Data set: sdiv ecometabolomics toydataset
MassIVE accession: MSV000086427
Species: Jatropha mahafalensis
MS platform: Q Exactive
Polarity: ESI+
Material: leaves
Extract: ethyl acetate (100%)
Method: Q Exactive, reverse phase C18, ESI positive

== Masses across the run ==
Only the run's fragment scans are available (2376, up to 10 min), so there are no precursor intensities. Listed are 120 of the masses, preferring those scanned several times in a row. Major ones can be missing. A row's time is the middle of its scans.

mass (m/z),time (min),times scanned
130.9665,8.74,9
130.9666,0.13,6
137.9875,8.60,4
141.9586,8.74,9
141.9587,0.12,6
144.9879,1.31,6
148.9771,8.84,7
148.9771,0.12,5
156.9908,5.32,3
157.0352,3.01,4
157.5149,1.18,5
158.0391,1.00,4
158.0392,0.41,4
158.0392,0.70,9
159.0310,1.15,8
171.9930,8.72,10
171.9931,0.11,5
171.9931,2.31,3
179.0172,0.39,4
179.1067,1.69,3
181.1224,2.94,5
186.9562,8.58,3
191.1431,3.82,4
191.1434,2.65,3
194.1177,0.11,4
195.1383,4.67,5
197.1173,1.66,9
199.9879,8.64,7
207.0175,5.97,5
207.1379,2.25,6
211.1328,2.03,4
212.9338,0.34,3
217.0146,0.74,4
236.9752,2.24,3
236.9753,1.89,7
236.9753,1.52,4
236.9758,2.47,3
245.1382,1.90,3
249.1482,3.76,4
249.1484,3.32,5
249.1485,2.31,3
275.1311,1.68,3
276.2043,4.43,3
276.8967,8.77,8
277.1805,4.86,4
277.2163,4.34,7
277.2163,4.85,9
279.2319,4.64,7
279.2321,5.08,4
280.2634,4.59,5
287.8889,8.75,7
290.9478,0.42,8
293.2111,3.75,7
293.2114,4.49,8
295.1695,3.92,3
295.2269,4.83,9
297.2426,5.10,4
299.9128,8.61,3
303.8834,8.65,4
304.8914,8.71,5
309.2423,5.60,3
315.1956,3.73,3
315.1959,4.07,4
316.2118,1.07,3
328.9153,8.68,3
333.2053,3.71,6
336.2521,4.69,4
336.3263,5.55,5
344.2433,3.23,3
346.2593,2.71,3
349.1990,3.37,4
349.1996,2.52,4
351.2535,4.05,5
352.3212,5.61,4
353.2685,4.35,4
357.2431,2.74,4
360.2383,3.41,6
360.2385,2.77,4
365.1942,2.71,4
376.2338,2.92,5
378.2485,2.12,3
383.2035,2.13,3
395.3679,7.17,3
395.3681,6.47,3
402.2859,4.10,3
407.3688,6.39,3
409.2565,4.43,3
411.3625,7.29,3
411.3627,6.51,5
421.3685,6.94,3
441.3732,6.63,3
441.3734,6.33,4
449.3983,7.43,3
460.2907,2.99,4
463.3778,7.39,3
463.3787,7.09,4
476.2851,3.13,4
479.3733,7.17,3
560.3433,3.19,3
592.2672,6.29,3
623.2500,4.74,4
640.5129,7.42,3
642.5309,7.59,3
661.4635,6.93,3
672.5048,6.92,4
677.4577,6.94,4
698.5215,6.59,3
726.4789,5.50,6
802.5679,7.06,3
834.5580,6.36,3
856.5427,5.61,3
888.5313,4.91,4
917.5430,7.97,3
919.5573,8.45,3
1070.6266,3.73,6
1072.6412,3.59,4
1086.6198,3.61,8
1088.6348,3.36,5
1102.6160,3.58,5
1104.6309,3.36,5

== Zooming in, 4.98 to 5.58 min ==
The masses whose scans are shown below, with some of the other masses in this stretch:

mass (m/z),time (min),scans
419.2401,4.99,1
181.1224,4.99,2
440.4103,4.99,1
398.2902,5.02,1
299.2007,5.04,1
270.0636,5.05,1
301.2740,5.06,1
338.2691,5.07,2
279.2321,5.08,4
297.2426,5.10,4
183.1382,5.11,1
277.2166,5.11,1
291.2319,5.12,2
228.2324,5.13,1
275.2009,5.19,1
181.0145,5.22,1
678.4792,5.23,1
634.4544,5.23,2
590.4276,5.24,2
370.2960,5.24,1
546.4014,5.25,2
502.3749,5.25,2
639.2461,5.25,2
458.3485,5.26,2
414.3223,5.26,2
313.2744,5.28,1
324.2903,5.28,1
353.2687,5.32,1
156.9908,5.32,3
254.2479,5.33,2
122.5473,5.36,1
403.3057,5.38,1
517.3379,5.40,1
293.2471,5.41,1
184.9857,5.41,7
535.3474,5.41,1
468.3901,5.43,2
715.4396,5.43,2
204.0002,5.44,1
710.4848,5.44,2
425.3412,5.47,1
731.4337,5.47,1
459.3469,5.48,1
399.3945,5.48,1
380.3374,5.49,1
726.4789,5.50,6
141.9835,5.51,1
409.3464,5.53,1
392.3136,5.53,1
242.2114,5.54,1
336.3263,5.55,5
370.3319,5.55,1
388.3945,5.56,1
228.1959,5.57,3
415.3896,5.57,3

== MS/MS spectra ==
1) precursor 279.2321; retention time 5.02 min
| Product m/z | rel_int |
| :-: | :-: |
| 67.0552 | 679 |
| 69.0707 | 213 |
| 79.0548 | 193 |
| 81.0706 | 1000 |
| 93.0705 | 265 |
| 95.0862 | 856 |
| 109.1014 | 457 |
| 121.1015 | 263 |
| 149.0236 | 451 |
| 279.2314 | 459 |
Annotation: The ion is C18H31O2+. (p = 1.00). Likely class: Fatty Acyls.
Peaks: m/z 67.0552 C5H7+; m/z 69.0707 C5H9+; m/z 79.0548 C6H7+; m/z 81.0706 C6H9+ loss of C12H22O2; m/z 93.0705 C7H9+ loss of C11H22O2; m/z 95.0862 C7H11+ loss of C11H20O2; m/z 109.1014 C8H13+ loss of C10H18O2; m/z 279.2314 C18H31O2+ precursor

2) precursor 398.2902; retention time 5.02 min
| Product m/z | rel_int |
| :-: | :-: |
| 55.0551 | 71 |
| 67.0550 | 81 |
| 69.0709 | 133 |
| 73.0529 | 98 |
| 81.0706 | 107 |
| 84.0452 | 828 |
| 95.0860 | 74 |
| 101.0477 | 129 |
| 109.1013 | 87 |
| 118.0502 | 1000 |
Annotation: The ion is C22H40NO5+. (p = 1.00).
Peaks: m/z 55.0551 C4H7+; m/z 67.0550 C5H7+; m/z 69.0709 C5H9+; m/z 81.0706 C6H9+; m/z 84.0452 C4H6NO+; m/z 95.0860 C7H11+; m/z 109.1013 C8H13+; m/z 118.0502 C4H8NO3+

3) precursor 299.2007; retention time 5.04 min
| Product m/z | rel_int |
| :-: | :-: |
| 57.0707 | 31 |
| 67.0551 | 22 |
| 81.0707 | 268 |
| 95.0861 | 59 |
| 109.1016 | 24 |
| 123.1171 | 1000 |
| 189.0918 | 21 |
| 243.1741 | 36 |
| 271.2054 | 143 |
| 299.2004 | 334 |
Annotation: The ion is C20H27O2+. (p = 0.99).
Peaks: m/z 81.0707 C6H9+; m/z 95.0861 C7H11+; m/z 123.1171 C9H15+ loss of C11H12O2; m/z 271.2054 C19H27O+ loss of CO; m/z 299.2004 C20H27O2+ precursor

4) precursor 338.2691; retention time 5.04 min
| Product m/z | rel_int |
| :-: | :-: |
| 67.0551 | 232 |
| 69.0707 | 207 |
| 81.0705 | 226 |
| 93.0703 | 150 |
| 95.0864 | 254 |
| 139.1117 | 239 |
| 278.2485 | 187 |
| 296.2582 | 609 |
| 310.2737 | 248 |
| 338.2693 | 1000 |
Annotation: The ion is C20H36NO3+. (p = 0.99).
Peaks: m/z 67.0551 C5H7+; m/z 69.0707 C5H9+; m/z 81.0705 C6H9+; m/z 93.0703 C7H9+; m/z 95.0864 C7H11+; m/z 139.1117 C9H15O+ loss of C11H21NO2; m/z 278.2485 C18H32NO+ loss of C2H4O2; m/z 296.2582 C18H34NO2+ loss of C2H2O; m/z 310.2737 C19H36NO2+ loss of CO; m/z 338.2693 C20H36NO3+ precursor

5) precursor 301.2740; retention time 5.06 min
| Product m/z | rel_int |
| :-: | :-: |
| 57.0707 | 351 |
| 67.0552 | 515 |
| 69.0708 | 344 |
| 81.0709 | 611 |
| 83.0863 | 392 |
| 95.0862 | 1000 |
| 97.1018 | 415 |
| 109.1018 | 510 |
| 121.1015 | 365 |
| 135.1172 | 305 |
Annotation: Level 3: related to FA 18:1;O2, with +H2 -O (-13.9793 Da). Formula C18H36O3, [M+H]+. Probably a carbonyl reduced to CH2; the site is not known. The link is tentative.
Peaks: m/z 57.0707 C4H9+; m/z 67.0552 C5H7+; m/z 69.0708 C5H9+; m/z 81.0709 C6H9+; m/z 83.0863 C6H11+; m/z 95.0862 C7H11+; m/z 97.1018 C7H13+; m/z 109.1018 C8H13+; m/z 135.1172 C10H15+

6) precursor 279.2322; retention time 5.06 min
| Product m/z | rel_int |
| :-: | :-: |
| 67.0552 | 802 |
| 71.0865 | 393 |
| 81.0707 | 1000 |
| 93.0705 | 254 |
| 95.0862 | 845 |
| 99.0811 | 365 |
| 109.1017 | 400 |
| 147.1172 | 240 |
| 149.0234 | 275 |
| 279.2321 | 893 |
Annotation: The ion is C18H31O2+. (p = 1.00). Likely class: Fatty Acyls.
Peaks: m/z 67.0552 C5H7+; m/z 71.0865 C5H11+; m/z 81.0707 C6H9+ loss of C12H22O2; m/z 93.0705 C7H9+ loss of C11H22O2; m/z 95.0862 C7H11+ loss of C11H20O2; m/z 99.0811 C6H11O+ loss of C12H20O; m/z 109.1017 C8H13+ loss of C10H18O2; m/z 147.1172 C11H15+ loss of C7H16O2; m/z 279.2321 C18H31O2+ precursor

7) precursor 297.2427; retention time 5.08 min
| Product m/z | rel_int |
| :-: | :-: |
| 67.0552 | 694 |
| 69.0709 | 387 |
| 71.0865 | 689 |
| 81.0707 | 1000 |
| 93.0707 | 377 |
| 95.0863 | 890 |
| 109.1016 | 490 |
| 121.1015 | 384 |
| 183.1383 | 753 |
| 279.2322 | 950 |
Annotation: The ion is C18H33O3+. (p = 1.00).
Peaks: m/z 67.0552 C5H7+; m/z 69.0709 C5H9+; m/z 71.0865 C5H11+; m/z 81.0707 C6H9+; m/z 93.0707 C7H9+; m/z 95.0863 C7H11+; m/z 109.1016 C8H13+ loss of C10H20O3; m/z 183.1383 C11H19O2+ loss of C7H14O; m/z 279.2322 C18H31O2+ loss of H2O

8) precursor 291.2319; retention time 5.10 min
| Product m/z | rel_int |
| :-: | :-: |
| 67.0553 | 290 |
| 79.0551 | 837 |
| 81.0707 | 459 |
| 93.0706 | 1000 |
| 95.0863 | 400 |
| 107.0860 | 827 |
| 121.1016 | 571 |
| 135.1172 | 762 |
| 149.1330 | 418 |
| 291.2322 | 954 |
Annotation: The ion is C19H31O2+. (p = 1.00). Likely class: Fatty Acyls.
Peaks: m/z 67.0553 C5H7+; m/z 79.0551 C6H7+; m/z 81.0707 C6H9+; m/z 93.0706 C7H9+ loss of C12H22O2; m/z 95.0863 C7H11+ loss of C12H20O2; m/z 107.0860 C8H11+ loss of C11H20O2; m/z 135.1172 C10H15+ loss of C9H16O2; m/z 149.1330 C11H17+ loss of C8H14O2; m/z 291.2322 C19H31O2+ precursor

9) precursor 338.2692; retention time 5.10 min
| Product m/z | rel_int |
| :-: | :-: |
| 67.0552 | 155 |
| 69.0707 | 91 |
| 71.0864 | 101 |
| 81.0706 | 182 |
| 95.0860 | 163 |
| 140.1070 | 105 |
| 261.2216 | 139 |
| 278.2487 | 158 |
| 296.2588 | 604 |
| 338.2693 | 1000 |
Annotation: The ion is C20H36NO3+. (p = 0.99).
Peaks: m/z 67.0552 C5H7+; m/z 69.0707 C5H9+; m/z 71.0864 C5H11+; m/z 81.0706 C6H9+; m/z 95.0860 C7H11+; m/z 140.1070 C8H14NO+ loss of C12H22O2; m/z 261.2216 C18H29O+ loss of C2H7NO2; m/z 278.2487 C18H32NO+ loss of C2H4O2; m/z 296.2588 C18H34NO2+ loss of C2H2O; m/z 338.2693 C20H36NO3+ precursor

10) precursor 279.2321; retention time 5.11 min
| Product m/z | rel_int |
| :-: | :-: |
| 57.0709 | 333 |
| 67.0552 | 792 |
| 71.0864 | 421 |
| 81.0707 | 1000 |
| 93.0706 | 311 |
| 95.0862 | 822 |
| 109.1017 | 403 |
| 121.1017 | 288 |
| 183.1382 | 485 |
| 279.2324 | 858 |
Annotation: The ion is C18H31O2+. (p = 1.00). Likely class: Fatty Acyls.
Peaks: m/z 57.0709 C4H9+; m/z 67.0552 C5H7+; m/z 71.0864 C5H11+; m/z 81.0707 C6H9+ loss of C12H22O2; m/z 93.0706 C7H9+ loss of C11H22O2; m/z 95.0862 C7H11+ loss of C11H20O2; m/z 109.1017 C8H13+ loss of C10H18O2; m/z 183.1382 C11H19O2+ loss of C7H12; m/z 279.2324 C18H31O2+ precursor

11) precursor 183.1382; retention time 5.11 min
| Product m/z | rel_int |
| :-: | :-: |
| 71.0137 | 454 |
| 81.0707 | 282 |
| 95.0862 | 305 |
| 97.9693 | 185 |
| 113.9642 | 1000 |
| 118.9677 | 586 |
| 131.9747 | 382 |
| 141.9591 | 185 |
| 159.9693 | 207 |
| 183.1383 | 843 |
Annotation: Ion C11H19O2+, likely [M+H]+ of C11H18O2; structure open. Some main peaks are unassigned, so the spectrum may be mixed.

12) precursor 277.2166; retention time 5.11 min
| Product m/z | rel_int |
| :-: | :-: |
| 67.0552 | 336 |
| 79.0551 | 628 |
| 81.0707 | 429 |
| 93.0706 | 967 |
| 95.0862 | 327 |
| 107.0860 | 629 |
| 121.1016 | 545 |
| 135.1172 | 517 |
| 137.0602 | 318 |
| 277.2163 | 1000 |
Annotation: The ion is C18H29O2+. (p = 1.00).
Peaks: m/z 67.0552 C5H7+; m/z 79.0551 C6H7+ loss of C12H22O2; m/z 81.0707 C6H9+ loss of C12H20O2; m/z 93.0706 C7H9+ loss of C11H20O2; m/z 95.0862 C7H11+ loss of C11H18O2; m/z 107.0860 C8H11+ loss of C10H18O2; m/z 135.1172 C10H15+ loss of C8H14O2; m/z 137.0602 C8H9O2+ loss of C10H20; m/z 277.2163 C18H29O2+ precursor

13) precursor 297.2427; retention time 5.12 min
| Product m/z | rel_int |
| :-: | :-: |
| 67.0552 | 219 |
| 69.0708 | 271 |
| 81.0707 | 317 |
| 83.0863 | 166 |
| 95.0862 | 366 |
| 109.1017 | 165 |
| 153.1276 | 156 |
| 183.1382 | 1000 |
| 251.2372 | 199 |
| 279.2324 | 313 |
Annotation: The ion is C18H33O3+. (p = 1.00).
Peaks: m/z 67.0552 C5H7+; m/z 69.0708 C5H9+; m/z 81.0707 C6H9+; m/z 83.0863 C6H11+; m/z 95.0862 C7H11+; m/z 109.1017 C8H13+ loss of C10H20O3; m/z 153.1276 C10H17O+ loss of C8H16O2; m/z 183.1382 C11H19O2+ loss of C7H14O; m/z 251.2372 C17H31O+ loss of CH2O2; m/z 279.2324 C18H31O2+ loss of H2O

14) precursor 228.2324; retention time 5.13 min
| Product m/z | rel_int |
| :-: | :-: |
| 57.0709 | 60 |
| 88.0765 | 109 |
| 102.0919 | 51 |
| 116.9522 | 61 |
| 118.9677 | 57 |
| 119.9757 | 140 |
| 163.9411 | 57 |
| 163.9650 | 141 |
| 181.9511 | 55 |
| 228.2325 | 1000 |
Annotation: The ion is C14H30NO+.

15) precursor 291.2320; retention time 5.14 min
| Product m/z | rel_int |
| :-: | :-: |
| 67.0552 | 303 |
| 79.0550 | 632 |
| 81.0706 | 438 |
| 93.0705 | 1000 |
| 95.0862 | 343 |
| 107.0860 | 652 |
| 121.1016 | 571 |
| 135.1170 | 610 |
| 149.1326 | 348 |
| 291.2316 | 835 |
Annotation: The ion is C19H31O2+. (p = 1.00). Likely class: Fatty Acyls.
Peaks: m/z 67.0552 C5H7+; m/z 79.0550 C6H7+; m/z 81.0706 C6H9+; m/z 93.0705 C7H9+ loss of C12H22O2; m/z 95.0862 C7H11+ loss of C12H20O2; m/z 107.0860 C8H11+ loss of C11H20O2; m/z 135.1170 C10H15+ loss of C9H16O2; m/z 149.1326 C11H17+ loss of C8H14O2; m/z 291.2316 C19H31O2+ precursor

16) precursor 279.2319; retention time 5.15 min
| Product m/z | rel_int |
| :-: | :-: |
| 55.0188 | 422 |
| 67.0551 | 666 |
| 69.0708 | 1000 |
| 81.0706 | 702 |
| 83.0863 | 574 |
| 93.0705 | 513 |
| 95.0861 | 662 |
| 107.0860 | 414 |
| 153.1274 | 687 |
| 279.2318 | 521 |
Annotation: The ion is C18H31O2+. (p = 1.00). Likely class: Fatty Acyls.
Peaks: m/z 55.0188 C3H3O+; m/z 67.0551 C5H7+; m/z 69.0708 C5H9+; m/z 81.0706 C6H9+ loss of C12H22O2; m/z 83.0863 C6H11+ loss of C12H20O2; m/z 93.0705 C7H9+ loss of C11H22O2; m/z 95.0861 C7H11+ loss of C11H20O2; m/z 107.0860 C8H11+ loss of C10H20O2; m/z 153.1274 C10H17O+ loss of C8H14O; m/z 279.2318 C18H31O2+ precursor

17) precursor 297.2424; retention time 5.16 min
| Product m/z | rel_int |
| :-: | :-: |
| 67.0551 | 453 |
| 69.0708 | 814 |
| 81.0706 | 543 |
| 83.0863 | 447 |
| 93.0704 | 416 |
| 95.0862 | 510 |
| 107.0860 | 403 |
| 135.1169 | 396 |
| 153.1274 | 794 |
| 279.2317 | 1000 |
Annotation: Likely the lipid FA 18:2;O (C18H32O3, [M+H]+). (p = 0.89).
Peaks: m/z 67.0551 C5H7+; m/z 69.0708 C5H9+; m/z 81.0706 C6H9+; m/z 83.0863 C6H11+; m/z 93.0704 C7H9+; m/z 95.0862 C7H11+; m/z 107.0860 C8H11+ loss of C10H22O3; m/z 135.1169 C10H15+ loss of C8H18O3; m/z 153.1274 C10H17O+ loss of C8H16O2; m/z 279.2317 C18H31O2+ loss of H2O

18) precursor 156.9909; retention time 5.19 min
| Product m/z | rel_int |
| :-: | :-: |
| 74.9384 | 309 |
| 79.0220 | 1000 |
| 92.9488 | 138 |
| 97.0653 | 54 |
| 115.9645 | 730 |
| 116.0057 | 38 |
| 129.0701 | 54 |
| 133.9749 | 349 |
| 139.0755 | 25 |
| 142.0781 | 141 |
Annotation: Likely inorganic or metal-containing ion. (p = 0.80)

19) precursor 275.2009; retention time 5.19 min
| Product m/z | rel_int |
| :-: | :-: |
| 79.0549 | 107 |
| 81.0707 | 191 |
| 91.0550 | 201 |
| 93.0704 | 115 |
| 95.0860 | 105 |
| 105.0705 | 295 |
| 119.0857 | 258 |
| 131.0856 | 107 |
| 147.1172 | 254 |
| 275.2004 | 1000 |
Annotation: The ion is C18H27O2+. (p = 1.00). Likely class: Fatty Acyls.
Peaks: m/z 79.0549 C6H7+ loss of C12H20O2; m/z 81.0707 C6H9+ loss of C12H18O2; m/z 91.0550 C7H7+ loss of C11H20O2; m/z 93.0704 C7H9+ loss of C11H18O2; m/z 95.0860 C7H11+ loss of C11H16O2; m/z 105.0705 C8H9+ loss of C10H18O2; m/z 119.0857 C9H11+ loss of C9H16O2; m/z 131.0856 C10H11+ loss of C8H16O2; m/z 147.1172 C11H15+ loss of C7H12O2; m/z 275.2004 C18H27O2+ precursor

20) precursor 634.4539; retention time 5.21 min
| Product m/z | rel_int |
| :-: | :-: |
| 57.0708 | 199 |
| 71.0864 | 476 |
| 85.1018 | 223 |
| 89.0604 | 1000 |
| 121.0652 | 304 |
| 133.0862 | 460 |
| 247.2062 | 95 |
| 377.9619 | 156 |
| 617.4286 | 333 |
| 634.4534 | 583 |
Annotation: Tentative: Nonoxynol-9 (C33H60O10, [M+NH4]+), CCCCCCCCCc1ccc(OCCOCCOCCOCCOCCOCCOCCOCCOCCO)cc1, or a close isomer. Compound class: Benzenoids > Phenol ethers.
Peaks: m/z 57.0708 C4H9+; m/z 71.0864 C5H11+; m/z 85.1018 C6H13+; m/z 89.0604 C4H9O2+; m/z 121.0652 C8H9O+; m/z 247.2062 C17H27O+; m/z 617.4286 C33H61O10+ loss of NH3; m/z 634.4534 C33H64NO10+ precursor

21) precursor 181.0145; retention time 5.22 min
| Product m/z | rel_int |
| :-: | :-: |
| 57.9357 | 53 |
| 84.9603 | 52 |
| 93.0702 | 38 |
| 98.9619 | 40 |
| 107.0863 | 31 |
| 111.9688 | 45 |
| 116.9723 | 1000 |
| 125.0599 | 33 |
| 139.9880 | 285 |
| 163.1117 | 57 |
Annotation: Likely inorganic or metal-containing ion. (p = 0.80)

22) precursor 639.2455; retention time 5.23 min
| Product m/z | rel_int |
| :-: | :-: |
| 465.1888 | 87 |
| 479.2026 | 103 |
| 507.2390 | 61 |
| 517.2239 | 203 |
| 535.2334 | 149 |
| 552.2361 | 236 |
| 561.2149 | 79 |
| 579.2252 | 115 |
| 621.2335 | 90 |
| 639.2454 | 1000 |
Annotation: Ion C35H35N4O8+, likely [M+H]+ of C35H34N4O8; structure open. (p = 0.92). Likely class: Tetrapyrroles and derivatives.
Peaks: m/z 479.2026 C33H25N3O+•; m/z 561.2149 C33H29N4O5+ loss of C2H6O3; m/z 579.2252 C33H31N4O6+ loss of C2H4O2; m/z 621.2335 C35H33N4O7+ loss of H2O; m/z 639.2454 C35H35N4O8+ precursor

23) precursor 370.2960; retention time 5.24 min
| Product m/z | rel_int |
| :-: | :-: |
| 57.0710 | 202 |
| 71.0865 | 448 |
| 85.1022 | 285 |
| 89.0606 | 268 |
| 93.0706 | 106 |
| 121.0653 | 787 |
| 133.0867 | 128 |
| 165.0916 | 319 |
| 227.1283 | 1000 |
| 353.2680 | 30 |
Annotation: Ion C21H40NO4+, likely [M+NH4]+ of C21H36O4; structure open. (p = 0.97). Likely class: Phenol ethers.
Peaks: m/z 57.0710 C4H9+; m/z 71.0865 C5H11+; m/z 85.1022 C6H13+; m/z 93.0706 C7H9+; m/z 121.0653 C8H9O+; m/z 165.0916 C10H13O2+; m/z 227.1283 C12H19O4+ loss of C9H21N
Ranked candidates for C21H36O4 [M+NH4]+: CCCCCCC(C)(C)c1ccc(OCCOCCOCCO)cc1: 0.29; none of these: 0.71

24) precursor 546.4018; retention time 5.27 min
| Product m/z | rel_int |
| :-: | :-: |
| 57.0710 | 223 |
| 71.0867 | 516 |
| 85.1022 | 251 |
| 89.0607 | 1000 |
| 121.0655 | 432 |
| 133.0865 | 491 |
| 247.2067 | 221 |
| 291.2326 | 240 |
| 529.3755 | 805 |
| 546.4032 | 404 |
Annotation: [M+NH4]+ of C29H52O8; best candidate, uncertain: CCCCCCCCCc1ccc(OCCOCCOCCOCCOCCOCCOCCO)cc1. (p = 0.56). Likely class: Phenol ethers.
Peaks: m/z 57.0710 C4H9+; m/z 71.0867 C5H11+; m/z 85.1022 C6H13+; m/z 121.0655 C8H9O+; m/z 247.2067 C17H27O+; m/z 291.2326 C19H31O2+; m/z 529.3755 C29H53O8+ loss of NH3; m/z 546.4032 C29H56NO8+ precursor
Ranked candidates for C29H52O8 [M+NH4]+: CCCCCCCCCc1ccc(OCCOCCOCCOCCOCCOCCOCCO)cc1: 0.56; CCCCCCC(C)(C)c1ccc(OCCOCCOCCOCCOCCOCCOCCO)cc1: 0.09; CCC(C)CCC(CC)c1ccc(OCCOCCOCCOCCOCCOCCOCCO)cc1: 0.04; none of these: 0.31

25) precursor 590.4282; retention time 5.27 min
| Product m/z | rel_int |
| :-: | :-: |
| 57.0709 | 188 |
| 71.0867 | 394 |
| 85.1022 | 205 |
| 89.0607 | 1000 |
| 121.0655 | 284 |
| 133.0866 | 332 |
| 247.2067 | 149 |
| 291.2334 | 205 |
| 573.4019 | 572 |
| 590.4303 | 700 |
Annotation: [M+NH4]+ of C31H56O9; a weak lead is CCCCCCCCCc1ccc(OCCOCCOCCOCCOCCOCCOCCOCCO)cc1 or something close to it. (p = 0.52). Likely class: Phenol ethers.
Peaks: m/z 57.0709 C4H9+; m/z 71.0867 C5H11+; m/z 85.1022 C6H13+; m/z 121.0655 C8H9O+; m/z 247.2067 C17H27O+; m/z 291.2334 C19H31O2+; m/z 573.4019 C31H57O9+ loss of NH3; m/z 590.4303 C31H60NO9+ precursor
Ranked candidates for C31H56O9 [M+NH4]+: CCCCCCCCCc1ccc(OCCOCCOCCOCCOCCOCCOCCOCCO)cc1: 0.42; CCCCCCC(C)(C)c1ccc(OCCOCCOCCOCCOCCOCCOCCOCCO)cc1: 0.07; CCC(C)CCC(CC)c1ccc(OCCOCCOCCOCCOCCOCCOCCOCCO)cc1: 0.03; none of these: 0.48

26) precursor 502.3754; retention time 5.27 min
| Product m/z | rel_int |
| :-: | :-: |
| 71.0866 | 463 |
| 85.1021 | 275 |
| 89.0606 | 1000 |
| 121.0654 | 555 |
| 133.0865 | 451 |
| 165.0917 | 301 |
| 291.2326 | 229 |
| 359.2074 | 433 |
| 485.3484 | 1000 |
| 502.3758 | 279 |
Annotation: Ion C27H52NO7+, likely [M+NH4]+ of C27H48O7; structure open. (p = 0.98). Likely class: Benzene and substituted derivatives.
Peaks: m/z 71.0866 C5H11+; m/z 85.1021 C6H13+; m/z 121.0654 C8H9O+; m/z 165.0917 C10H13O2+; m/z 359.2074 C18H31O7+ loss of C9H21N; m/z 485.3484 C27H49O7+ loss of NH3; m/z 502.3758 C27H52NO7+ precursor
Ranked candidates for C27H48O7 [M+NH4]+: CCCCCCC(C)(C)c1ccc(OCCOCCOCCOCCOCCOCCO)cc1: 0.21; CCCCCCCCCc1ccc(OCCOCCOCCOCCOCCOCCO)cc1: 0.14; none of these: 0.65

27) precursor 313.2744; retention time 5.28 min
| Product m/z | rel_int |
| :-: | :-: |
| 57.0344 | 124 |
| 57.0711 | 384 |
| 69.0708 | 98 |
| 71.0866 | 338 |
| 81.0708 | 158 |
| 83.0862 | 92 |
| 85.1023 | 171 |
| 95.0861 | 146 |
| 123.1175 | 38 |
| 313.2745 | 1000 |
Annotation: The ion is C19H37O3+. (p = 1.00). Likely class: Glycerolipids.
Peaks: m/z 57.0344 C3H5O+; m/z 57.0711 C4H9+; m/z 69.0708 C5H9+; m/z 71.0866 C5H11+; m/z 81.0708 C6H9+; m/z 83.0862 C6H11+; m/z 85.1023 C6H13+; m/z 95.0861 C7H11+; m/z 123.1175 C9H15+ loss of C10H22O3; m/z 313.2745 C19H37O3+ precursor

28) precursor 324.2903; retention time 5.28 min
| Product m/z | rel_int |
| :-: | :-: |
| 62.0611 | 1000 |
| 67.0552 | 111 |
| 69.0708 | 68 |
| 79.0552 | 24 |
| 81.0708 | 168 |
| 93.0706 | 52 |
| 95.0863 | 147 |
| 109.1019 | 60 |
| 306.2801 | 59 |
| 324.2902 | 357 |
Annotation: [M+H]+ of NAE 18:2, C20H37NO2. (p = 0.99).
Peaks: m/z 62.0611 C2H8NO+; m/z 67.0552 C5H7+; m/z 69.0708 C5H9+; m/z 81.0708 C6H9+; m/z 93.0706 C7H9+; m/z 95.0863 C7H11+; m/z 109.1019 C8H13+; m/z 306.2801 C20H36NO+ loss of H2O; m/z 324.2902 C20H38NO2+ precursor

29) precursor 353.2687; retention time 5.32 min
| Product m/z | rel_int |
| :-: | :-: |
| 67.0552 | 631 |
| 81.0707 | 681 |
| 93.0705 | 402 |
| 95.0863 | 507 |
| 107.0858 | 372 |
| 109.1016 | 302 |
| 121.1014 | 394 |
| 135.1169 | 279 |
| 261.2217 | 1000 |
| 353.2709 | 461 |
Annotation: Comes out with scan 23, and together they fit one molecule, C21H36O4, as [M+NH4]+ there and [M+H]+ here. [M+H]+ of MG 18:3, C21H36O4. (p = 0.93).
Peaks: m/z 67.0552 C5H7+; m/z 81.0707 C6H9+; m/z 93.0705 C7H9+; m/z 95.0863 C7H11+; m/z 107.0858 C8H11+; m/z 109.1016 C8H13+; m/z 135.1169 C10H15+; m/z 261.2217 C18H29O+ loss of C3H8O3; m/z 353.2709 C21H37O4+ precursor

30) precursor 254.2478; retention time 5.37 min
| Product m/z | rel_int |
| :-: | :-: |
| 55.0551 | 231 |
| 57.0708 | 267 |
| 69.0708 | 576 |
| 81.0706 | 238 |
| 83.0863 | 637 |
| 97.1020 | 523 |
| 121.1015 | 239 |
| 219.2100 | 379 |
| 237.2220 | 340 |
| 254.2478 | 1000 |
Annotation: Ion C16H32NO+, likely [M+H]+ of C16H31NO; structure open. (p = 0.75). Likely class: Fatty Acyls.
Peaks: m/z 55.0551 C4H7+ loss of C12H25NO; m/z 57.0708 C4H9+ loss of C12H23NO; m/z 69.0708 C5H9+ loss of C11H23NO; m/z 81.0706 C6H9+ loss of C10H23NO; m/z 83.0863 C6H11+ loss of C10H21NO; m/z 97.1020 C7H13+ loss of C9H19NO; m/z 237.2220 C16H29O+ loss of NH3; m/z 254.2478 C16H32NO+ precursor

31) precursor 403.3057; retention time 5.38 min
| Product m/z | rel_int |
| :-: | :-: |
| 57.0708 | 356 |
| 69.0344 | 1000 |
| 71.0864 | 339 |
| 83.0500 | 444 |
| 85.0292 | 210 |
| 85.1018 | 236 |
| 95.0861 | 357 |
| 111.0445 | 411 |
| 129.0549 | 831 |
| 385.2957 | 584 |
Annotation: [M+H]+ of C22H42O6; a weak lead is Span 40, CCCCCCCCCCCCCCCC(=O)OCC(O)C1OCC(O)C1O or something close to it. (p = 0.66). Likely class: Fatty Acyls.
Peaks: m/z 57.0708 C4H9+; m/z 69.0344 C4H5O+; m/z 71.0864 C5H11+; m/z 83.0500 C5H7O+; m/z 85.0292 C4H5O2+; m/z 85.1018 C6H13+; m/z 95.0861 C7H11+; m/z 111.0445 C6H7O2+; m/z 129.0549 C6H9O3+; m/z 385.2957 C22H41O5+ loss of H2O

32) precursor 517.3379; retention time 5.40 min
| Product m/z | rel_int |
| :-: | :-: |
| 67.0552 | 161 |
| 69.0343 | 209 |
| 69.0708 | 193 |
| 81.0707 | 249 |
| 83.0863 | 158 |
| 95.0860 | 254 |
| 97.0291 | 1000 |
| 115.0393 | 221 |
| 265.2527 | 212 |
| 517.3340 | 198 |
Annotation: Ion formula probably C27H49O9+. Another ion of the same compound would help confirm this. (p = 0.51).
Peaks: m/z 67.0552 C5H7+; m/z 69.0343 C4H5O+; m/z 69.0708 C5H9+; m/z 81.0707 C6H9+; m/z 83.0863 C6H11+; m/z 95.0860 C7H11+; m/z 97.0291 C5H5O2+; m/z 115.0393 C5H7O3+; m/z 265.2527 C18H33O+; m/z 517.3340 C27H49O9+ precursor

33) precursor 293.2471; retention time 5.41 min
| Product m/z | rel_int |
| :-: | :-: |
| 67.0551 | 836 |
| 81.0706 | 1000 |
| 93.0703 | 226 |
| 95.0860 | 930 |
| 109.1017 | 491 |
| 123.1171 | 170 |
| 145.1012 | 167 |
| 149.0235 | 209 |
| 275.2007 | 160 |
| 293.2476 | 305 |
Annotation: A weak lead: FA 18:3 methyl ester, C19H32O2, [M+H]+. (p = 0.58).
Peaks: m/z 67.0551 C5H7+; m/z 81.0706 C6H9+; m/z 93.0703 C7H9+; m/z 95.0860 C7H11+ loss of C12H22O2; m/z 109.1017 C8H13+ loss of C11H20O2; m/z 123.1171 C9H15+ loss of C10H18O2; m/z 145.1012 C11H13+; m/z 293.2476 C19H33O2+ precursor

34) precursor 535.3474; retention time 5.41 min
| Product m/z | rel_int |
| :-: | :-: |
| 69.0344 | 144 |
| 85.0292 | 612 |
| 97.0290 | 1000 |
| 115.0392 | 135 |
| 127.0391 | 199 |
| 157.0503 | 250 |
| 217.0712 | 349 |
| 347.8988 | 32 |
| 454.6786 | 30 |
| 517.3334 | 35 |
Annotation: Small ions: 115.0392 C5H7O3+, 97.0290 C5H5O2+, 85.0292 C4H5O2+, 69.0344 C4H5O+. Formula: undetermined. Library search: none.

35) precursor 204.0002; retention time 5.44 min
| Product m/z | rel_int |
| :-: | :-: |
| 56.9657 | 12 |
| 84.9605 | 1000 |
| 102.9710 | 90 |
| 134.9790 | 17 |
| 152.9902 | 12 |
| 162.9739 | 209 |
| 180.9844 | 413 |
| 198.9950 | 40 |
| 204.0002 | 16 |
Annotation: Likely inorganic or metal-containing ion. (p = 0.80)

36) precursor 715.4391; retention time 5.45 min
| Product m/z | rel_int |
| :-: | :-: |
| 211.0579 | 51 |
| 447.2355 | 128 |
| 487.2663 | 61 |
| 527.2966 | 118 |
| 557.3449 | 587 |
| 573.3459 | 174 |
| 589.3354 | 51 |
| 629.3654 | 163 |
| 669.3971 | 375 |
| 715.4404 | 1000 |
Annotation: Mass differences fit C2H6O to 669.3971. Candidate ion formulas, none certain: C36H63N2O12+, score 0.63. If right, neutral C36H62N2O12, [M+H]+. Assuming C36H63N2O12+: fragments: 669.3971 C34H57N2O11+, 629.3654 C31H53N2O11+, 589.3354 C28H49N2O11+, 573.3459 C33H49O8+, 557.3449 C28H49N2O9+, 527.2966 C26H43N2O9+, 487.2663 C23H39N2O9+, 447.2355 C20H35N2O9+, 211.0579 C5H11N2O7+. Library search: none.

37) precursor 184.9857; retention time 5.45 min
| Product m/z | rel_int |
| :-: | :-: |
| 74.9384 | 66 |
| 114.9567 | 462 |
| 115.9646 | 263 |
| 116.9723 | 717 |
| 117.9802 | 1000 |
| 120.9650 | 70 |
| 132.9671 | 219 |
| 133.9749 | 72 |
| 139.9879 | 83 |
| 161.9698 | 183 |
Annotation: Likely inorganic or metal-containing ion. (p = 0.80)

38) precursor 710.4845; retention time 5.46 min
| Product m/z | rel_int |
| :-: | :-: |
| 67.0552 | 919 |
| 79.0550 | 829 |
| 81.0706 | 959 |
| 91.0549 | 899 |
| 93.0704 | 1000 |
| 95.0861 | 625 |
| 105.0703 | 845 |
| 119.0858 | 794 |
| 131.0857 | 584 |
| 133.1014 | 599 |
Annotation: Candidate ion formulas, none certain: C39H68NO10+, score 0.78. Assuming C39H68NO10+: peaks explained: 131.0857 C10H11+, 119.0858 C9H11+, 105.0703 C8H9+, 95.0861 C7H11+, 93.0704 C7H9+, 91.0549 C7H7+, 81.0706 C6H9+, 79.0550 C6H7+, 67.0552 C5H7+. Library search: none.

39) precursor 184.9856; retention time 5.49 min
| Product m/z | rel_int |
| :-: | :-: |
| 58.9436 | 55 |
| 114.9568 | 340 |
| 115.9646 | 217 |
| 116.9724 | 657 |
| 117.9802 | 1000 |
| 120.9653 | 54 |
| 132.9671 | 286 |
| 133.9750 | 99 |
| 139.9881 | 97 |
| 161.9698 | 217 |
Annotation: Likely inorganic or metal-containing ion. (p = 0.80)

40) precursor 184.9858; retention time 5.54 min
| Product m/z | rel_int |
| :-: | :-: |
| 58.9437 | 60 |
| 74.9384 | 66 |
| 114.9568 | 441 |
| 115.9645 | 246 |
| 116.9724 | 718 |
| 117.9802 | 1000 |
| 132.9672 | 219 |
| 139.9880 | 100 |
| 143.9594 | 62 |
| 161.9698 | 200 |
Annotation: Likely inorganic or metal-containing ion. (p = 0.80)

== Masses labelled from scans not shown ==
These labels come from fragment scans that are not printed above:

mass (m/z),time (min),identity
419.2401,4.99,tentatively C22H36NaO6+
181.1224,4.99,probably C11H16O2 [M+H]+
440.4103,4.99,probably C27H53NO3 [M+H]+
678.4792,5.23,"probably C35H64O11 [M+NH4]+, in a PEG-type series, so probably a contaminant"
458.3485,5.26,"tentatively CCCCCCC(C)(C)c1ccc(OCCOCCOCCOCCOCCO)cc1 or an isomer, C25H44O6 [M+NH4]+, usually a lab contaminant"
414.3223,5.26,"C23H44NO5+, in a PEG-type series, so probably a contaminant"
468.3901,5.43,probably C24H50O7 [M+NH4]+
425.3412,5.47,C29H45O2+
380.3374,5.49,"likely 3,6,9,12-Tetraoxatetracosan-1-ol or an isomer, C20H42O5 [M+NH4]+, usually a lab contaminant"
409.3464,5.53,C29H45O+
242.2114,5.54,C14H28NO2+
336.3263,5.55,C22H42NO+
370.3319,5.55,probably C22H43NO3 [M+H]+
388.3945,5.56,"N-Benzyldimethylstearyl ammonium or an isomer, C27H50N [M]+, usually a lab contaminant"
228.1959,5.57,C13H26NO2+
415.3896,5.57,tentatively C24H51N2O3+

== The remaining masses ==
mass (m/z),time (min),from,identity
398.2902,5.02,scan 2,C22H40NO5+
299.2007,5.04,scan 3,C20H27O2+
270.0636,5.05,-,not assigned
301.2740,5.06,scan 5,probably C18H36O3 [M+H]+
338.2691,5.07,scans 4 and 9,C20H36NO3+
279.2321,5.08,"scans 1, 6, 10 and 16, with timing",probably [M+H-H2O]+ of the molecule that gives 297.2426 (likely FA 18:2;O)
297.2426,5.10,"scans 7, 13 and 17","likely FA 18:2;O, C18H32O3 [M+H]+"
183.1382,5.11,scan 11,probably C11H18O2 [M+H]+ (the spectrum may be mixed)
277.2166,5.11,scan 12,C18H29O2+
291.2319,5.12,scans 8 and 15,C19H31O2+
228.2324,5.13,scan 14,probably C14H30NO+
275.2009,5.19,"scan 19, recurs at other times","C18H27O2+ (perhaps background, or a peak's tail)"
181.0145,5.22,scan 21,probably an inorganic or metal-containing ion
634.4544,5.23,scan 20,"tentatively Nonoxynol-9 or an isomer, C33H60O10 [M+NH4]+, usually a lab contaminant"
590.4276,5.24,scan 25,"tentatively CCCCCCCCCc1ccc(OCCOCCOCCOCCOCCOCCOCCOCCO)cc1 or an isomer, C31H56O9 [M+NH4]+, usually a lab contaminant"
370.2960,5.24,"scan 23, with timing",probably [M+NH4]+ of the molecule that gives 353.2687 (MG 18:3)
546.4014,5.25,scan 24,"tentatively CCCCCCCCCc1ccc(OCCOCCOCCOCCOCCOCCOCCO)cc1, C29H52O8 [M+NH4]+, usually a lab contaminant"
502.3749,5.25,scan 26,"probably C27H48O7 [M+NH4]+, in a PEG-type series, so probably a contaminant"
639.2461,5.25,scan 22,probably C35H34N4O8 [M+H]+
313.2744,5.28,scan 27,C19H37O3+
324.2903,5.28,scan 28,"NAE 18:2, C20H37NO2 [M+H]+"
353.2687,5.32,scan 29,"MG 18:3, C21H36O4 [M+H]+"
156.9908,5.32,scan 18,probably an inorganic or metal-containing ion
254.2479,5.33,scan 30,probably C16H31NO [M+H]+
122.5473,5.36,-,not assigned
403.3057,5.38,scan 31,"tentatively Span 40 or an isomer, C22H42O6 [M+H]+, usually a lab contaminant"
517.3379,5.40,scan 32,tentatively C27H49O9+
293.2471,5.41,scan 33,"tentatively FA 18:3 methyl ester, C19H32O2 [M+H]+"
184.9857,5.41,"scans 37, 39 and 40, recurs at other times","probably an inorganic or metal-containing ion (perhaps background, or a peak's tail)"
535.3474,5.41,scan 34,not assigned
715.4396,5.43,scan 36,not assigned
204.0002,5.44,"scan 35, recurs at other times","probably an inorganic or metal-containing ion (perhaps background, or a peak's tail)"
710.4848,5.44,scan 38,not assigned
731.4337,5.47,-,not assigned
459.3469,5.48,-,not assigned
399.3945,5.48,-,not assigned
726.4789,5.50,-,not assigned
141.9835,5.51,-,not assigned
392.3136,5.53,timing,probably [M+Na]+ of the molecule that gives 370.3319 (C22H43NO3)

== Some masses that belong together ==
- At 5.10 min, 2 masses probably come from one molecule, likely FA 18:2;O (C18H32O3): 297.2426 [M+H]+ and 279.2321 [M+H-H2O]+.
- At 5.32 min, 2 masses probably come from one molecule, MG 18:3 (C21H36O4): 353.2687 [M+H]+ and 370.2960 [M+NH4]+.
- At 5.55 min, 2 masses probably come from one molecule, C22H43NO3: 370.3319 [M+H]+ and 392.3136 [M+Na]+.